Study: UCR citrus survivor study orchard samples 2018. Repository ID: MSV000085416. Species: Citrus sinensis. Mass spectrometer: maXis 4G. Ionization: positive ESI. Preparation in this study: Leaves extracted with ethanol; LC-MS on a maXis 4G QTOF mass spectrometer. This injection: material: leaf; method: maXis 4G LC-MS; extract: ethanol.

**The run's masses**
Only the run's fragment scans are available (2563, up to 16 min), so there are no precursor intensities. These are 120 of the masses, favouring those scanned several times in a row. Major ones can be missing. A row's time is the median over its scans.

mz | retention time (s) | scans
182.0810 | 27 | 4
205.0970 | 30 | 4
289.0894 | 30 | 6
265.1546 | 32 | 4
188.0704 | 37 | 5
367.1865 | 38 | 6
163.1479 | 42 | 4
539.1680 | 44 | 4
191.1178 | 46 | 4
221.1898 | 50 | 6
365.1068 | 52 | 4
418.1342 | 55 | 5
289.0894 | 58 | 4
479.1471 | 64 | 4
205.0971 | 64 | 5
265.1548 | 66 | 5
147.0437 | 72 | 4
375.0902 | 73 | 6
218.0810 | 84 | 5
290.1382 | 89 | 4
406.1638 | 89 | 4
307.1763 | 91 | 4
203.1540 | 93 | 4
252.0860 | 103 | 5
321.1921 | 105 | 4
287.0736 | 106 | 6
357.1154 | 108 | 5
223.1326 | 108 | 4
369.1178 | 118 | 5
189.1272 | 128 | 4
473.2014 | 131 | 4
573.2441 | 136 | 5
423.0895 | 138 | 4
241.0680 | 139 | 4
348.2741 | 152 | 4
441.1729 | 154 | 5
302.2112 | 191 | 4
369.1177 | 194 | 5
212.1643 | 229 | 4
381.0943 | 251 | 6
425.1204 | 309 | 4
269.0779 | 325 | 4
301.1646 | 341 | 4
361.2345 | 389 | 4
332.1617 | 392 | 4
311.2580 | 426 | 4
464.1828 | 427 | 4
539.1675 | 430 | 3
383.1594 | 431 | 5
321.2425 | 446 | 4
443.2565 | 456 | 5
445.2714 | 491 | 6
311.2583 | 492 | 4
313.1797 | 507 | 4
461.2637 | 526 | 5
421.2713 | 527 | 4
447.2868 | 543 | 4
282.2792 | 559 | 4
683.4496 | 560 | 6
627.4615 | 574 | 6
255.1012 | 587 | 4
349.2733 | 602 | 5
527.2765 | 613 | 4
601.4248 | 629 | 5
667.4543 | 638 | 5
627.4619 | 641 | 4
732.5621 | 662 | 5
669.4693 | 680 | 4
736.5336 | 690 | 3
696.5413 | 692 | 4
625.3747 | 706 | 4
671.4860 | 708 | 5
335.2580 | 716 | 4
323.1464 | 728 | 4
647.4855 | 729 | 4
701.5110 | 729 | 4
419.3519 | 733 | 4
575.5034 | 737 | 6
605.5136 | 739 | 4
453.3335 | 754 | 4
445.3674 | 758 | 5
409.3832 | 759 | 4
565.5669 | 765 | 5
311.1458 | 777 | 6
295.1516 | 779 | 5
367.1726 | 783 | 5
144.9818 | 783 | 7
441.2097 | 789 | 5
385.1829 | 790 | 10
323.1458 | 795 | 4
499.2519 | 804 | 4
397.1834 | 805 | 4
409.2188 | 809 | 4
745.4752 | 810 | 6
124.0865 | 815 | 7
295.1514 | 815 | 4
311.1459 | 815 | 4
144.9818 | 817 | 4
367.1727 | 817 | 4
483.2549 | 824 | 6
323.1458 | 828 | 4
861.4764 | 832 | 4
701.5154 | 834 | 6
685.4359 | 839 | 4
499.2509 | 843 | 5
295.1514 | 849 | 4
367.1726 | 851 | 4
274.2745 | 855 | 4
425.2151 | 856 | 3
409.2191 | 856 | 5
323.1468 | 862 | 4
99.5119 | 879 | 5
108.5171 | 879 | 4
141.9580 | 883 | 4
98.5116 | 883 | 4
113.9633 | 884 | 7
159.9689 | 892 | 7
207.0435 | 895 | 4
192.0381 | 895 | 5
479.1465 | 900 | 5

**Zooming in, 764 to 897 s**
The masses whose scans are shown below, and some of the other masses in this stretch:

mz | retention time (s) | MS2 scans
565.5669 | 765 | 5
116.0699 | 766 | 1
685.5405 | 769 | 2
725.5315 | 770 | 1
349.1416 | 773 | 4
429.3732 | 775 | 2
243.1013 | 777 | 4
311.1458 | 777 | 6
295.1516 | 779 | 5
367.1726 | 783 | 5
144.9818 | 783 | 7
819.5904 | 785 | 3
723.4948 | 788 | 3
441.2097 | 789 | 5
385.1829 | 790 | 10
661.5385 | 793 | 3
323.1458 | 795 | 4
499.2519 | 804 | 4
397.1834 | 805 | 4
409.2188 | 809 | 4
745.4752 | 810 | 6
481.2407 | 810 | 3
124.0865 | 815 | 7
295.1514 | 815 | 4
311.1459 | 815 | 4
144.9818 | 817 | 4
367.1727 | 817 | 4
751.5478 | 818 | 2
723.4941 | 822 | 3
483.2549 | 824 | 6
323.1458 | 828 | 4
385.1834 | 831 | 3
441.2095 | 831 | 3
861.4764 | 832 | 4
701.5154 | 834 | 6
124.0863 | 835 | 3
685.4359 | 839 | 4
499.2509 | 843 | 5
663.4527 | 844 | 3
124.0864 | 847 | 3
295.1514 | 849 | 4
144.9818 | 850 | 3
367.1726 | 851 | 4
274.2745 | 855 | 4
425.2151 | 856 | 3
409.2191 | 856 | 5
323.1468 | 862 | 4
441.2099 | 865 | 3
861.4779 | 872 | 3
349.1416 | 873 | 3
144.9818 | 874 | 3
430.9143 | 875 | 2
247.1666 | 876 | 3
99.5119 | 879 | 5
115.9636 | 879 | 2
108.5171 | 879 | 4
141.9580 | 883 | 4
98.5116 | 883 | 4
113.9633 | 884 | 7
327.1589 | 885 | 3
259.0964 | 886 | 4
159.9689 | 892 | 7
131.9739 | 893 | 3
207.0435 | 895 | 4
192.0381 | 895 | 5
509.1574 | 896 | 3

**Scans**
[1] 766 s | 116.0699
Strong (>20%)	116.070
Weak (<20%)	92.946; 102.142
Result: Ion formula C5H10NO2+; adduct and structure open. A better scan would help confirm this.

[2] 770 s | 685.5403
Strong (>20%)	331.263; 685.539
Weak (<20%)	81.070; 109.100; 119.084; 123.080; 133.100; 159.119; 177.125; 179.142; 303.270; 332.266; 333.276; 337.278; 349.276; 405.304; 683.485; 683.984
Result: Tentative composition C43H73O6+. A better scan would help confirm this.
Annotated peaks:
- 685.539 C43H73O6+ precursor
- 331.263 C22H35O2+
- 179.142 C12H19O+
- 133.100 C10H13+
- 123.080 C8H11O+
- 119.084 C9H11+
- 109.100 C8H13+
- 81.070 C6H9+

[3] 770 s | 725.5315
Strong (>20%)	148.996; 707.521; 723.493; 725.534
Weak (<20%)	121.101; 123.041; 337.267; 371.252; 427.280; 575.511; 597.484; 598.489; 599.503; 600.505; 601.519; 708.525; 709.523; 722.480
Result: Losses from the precursor: H2O to 707.521. By mass alone: 121.101 C9H13+.

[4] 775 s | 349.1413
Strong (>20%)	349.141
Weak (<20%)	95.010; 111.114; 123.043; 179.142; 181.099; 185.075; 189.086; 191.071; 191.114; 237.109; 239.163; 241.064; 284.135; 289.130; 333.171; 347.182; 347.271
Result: Tentative composition C20H22NaO4+. A better scan would help confirm this.

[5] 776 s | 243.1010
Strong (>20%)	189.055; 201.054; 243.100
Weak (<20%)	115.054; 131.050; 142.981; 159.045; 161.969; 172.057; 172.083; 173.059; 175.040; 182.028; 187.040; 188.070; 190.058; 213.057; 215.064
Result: Ion formula C15H15O3+; adduct and structure open.

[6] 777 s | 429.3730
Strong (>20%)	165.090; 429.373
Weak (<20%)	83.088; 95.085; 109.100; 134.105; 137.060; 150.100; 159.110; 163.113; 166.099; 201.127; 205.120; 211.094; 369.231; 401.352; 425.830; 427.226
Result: Tentative composition C29H49O2+.

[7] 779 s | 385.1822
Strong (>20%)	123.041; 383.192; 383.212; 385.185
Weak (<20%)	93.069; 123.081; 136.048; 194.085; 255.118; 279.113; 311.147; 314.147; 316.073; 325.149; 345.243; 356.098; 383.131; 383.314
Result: By mass alone: 123.081 C8H11O+, 93.069 C7H9+.

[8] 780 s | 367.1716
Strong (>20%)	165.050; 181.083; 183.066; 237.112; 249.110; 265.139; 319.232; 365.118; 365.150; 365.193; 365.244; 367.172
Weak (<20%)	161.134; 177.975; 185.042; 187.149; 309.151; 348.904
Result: Tentative composition C17H28NaO7+. The call may need more than this one scan. Some main peaks are unassigned, so the spectrum may be mixed.

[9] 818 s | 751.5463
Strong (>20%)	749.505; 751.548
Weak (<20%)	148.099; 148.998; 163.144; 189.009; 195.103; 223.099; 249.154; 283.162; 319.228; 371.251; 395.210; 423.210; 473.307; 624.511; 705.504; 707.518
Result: Losses from the precursor: C2H6O to 705.504. By mass alone: 163.144 C7H19N2O2+.

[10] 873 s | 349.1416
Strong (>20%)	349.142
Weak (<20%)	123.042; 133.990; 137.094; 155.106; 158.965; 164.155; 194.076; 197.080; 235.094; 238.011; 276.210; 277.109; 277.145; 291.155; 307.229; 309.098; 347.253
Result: Tentative composition C20H22NaO4+. This ion alone may not settle the call.

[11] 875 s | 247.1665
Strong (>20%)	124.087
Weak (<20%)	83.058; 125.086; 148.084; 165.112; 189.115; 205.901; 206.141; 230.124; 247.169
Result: Ion formula C12H19N6+; adduct and structure open. A better scan would help confirm this.
Annotated peaks:
- 165.112 C8H13N4+ loss of C4H6N2
- 124.087 C6H10N3+ loss of C6H9N3

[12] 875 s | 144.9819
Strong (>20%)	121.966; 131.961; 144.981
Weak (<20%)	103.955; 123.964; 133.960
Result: Likely inorganic or metal-containing ion.

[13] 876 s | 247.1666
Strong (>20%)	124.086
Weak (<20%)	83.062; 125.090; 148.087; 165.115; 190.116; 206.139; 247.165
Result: Ion formula C12H19N6+; adduct and structure open. A better scan would help confirm this.
Annotated peaks:
- 247.165 C12H19N6+ precursor
- 206.139 C10H16N5+ loss of C2H3N
- 148.087 C8H10N3+ loss of C4H9N3
- 124.086 C6H10N3+ loss of C6H9N3

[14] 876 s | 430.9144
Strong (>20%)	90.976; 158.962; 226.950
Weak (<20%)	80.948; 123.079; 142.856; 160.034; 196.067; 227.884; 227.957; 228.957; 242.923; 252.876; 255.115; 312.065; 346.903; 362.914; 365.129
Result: Likely salt cluster ion.

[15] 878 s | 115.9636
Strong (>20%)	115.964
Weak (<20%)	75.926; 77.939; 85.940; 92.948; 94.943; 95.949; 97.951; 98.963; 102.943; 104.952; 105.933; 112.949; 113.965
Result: Likely inorganic or metal-containing ion.

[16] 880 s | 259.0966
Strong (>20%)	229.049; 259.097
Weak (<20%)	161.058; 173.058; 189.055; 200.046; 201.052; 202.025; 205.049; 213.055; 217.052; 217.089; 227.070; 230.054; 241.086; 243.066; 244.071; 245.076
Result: C15H15O4+; most likely C15H14O4 as [M+H]+. No structure assigned. Likely class: Coumarins and derivatives.
Annotated peaks:
- 259.097 C15H15O4+ precursor
- 241.086 C15H13O3+ loss of H2O
- 229.049 C13H9O4+ loss of C2H6
- 227.070 C14H11O3+ loss of CH4O
- 213.055 C13H9O3+ loss of C2H6O
- 205.049 C11H9O4+ loss of C4H6
- 202.025 C11H6O4+•
- 200.046 C12H8O3+•
- 173.058 C11H9O2+ loss of C4H6O2
- 161.058 C10H9O2+ loss of C5H6O2
Possible structures for C15H14O4 [M+H]+ (probability):
- Xanthoxyletin, COc1c2c(cc3oc(=O)ccc13)OC(C)(C)C=C2, p=24%
- 5-Methoxyseselin, COc1cc2c(c3oc(=O)ccc13)C=CC(C)(C)O2, p=7%
- none of these, p=69%

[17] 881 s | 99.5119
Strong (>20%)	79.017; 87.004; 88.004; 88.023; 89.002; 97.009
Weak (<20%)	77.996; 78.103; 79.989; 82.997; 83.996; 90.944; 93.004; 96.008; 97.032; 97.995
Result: No confident match or formula.

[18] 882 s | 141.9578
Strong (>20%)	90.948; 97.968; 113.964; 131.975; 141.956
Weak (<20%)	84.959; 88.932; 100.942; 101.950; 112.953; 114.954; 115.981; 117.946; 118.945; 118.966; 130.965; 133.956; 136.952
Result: Likely inorganic or metal-containing ion.

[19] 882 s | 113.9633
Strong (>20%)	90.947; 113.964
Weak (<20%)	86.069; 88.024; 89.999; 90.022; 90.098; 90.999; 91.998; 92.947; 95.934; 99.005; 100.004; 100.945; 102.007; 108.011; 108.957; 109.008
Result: Likely inorganic or metal-containing ion.

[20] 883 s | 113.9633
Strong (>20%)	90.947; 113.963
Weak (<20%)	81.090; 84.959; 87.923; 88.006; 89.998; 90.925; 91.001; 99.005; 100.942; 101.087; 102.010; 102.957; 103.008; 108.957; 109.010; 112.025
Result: Likely inorganic or metal-containing ion.

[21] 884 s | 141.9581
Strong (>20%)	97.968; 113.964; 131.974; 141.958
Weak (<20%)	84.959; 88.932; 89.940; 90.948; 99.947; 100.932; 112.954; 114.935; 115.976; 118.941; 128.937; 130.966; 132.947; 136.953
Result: Likely inorganic or metal-containing ion.

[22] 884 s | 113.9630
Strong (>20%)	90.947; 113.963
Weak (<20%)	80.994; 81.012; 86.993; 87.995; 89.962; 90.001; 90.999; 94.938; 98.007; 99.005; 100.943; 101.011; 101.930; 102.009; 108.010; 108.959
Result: Likely inorganic or metal-containing ion.

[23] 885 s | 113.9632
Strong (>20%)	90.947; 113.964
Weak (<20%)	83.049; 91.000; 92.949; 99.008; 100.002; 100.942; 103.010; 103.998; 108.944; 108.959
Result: Likely inorganic or metal-containing ion.

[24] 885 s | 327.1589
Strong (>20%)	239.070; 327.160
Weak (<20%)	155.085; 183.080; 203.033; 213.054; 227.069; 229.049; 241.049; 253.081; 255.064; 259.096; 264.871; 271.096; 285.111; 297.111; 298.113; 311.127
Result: Candidate ion formulas, none certain: C20H23O4+, score 0.83. Under C20H23O4+: peaks explained: 311.127 C19H19O4+, 297.111 C18H17O4+, 285.111 C17H17O4+, 271.096 C16H15O4+, 259.096 C15H15O4+, 255.064 C15H11O4+, 241.049 C14H9O4+, 239.070 C15H11O3+, 229.049 C13H9O4+, 227.069 C14H11O3+, 213.054 C13H9O3+, 203.033 C11H7O4+, 183.080 C13H11O+, 155.085 C12H11+. Losses from the precursor: C3H6 to 285.111, C4H8 to 271.096, C5H8 to 259.096.

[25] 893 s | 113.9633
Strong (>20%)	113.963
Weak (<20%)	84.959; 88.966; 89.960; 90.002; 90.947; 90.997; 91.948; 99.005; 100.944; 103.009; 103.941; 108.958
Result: Likely inorganic or metal-containing ion.

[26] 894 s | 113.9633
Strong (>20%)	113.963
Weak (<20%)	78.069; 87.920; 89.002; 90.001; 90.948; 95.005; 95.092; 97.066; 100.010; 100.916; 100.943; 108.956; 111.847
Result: Likely inorganic or metal-containing ion.

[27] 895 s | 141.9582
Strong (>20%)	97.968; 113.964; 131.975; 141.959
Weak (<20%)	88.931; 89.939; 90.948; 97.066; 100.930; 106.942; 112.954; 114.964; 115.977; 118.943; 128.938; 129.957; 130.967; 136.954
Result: Likely inorganic or metal-containing ion.

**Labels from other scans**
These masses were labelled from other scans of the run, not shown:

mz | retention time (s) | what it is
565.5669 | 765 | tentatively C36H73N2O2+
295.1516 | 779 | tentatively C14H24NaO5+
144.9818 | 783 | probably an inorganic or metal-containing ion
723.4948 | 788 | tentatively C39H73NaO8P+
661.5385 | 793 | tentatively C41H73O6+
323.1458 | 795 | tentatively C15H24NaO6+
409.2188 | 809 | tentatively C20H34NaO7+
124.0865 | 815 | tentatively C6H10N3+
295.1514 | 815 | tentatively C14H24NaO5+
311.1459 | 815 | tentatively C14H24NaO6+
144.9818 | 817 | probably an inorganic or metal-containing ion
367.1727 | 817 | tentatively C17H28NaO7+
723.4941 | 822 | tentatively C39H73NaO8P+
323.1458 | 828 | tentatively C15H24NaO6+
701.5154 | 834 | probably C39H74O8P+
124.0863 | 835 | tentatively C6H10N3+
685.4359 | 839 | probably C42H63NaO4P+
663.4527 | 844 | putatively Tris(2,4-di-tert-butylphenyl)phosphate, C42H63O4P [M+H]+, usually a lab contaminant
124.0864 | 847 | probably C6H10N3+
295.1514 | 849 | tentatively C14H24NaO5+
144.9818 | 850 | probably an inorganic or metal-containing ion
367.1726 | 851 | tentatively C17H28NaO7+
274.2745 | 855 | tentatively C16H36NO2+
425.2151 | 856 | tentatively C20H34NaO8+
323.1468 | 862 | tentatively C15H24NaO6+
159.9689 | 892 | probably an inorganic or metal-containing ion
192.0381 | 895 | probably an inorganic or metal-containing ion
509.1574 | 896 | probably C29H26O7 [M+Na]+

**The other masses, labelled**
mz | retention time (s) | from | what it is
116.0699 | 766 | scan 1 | probably C5H10NO2+
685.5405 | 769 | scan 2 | tentatively C43H73O6+
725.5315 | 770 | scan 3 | unknown
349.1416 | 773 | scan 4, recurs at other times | tentatively C20H22NaO4+ (perhaps background, or a peak's tail)
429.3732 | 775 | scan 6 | tentatively C29H49O2+
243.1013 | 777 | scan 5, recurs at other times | probably C15H15O3+ (perhaps background, or a peak's tail)
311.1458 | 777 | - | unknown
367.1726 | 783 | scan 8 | tentatively C17H28NaO7+ (the spectrum may be mixed)
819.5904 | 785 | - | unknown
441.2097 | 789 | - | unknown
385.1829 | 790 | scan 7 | unknown
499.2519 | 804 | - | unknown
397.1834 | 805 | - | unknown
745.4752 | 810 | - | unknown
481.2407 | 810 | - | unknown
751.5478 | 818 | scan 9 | unknown
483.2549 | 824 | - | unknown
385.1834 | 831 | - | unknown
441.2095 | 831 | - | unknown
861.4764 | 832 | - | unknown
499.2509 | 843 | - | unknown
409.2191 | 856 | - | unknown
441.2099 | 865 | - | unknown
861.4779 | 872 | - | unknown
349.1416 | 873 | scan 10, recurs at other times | tentatively C20H22NaO4+ (perhaps background, or a peak's tail)
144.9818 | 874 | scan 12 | probably an inorganic or metal-containing ion
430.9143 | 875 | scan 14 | probably a salt cluster ion
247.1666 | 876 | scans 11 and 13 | probably C12H19N6+
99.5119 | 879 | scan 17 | unknown
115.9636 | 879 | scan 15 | probably an inorganic or metal-containing ion
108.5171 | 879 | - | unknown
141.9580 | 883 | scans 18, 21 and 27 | probably an inorganic or metal-containing ion
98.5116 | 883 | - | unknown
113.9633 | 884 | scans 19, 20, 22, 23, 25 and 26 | probably an inorganic or metal-containing ion
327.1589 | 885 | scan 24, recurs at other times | unknown (perhaps background, or a peak's tail)
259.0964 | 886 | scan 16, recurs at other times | probably C15H14O4 [M+H]+ (perhaps background, or a peak's tail)
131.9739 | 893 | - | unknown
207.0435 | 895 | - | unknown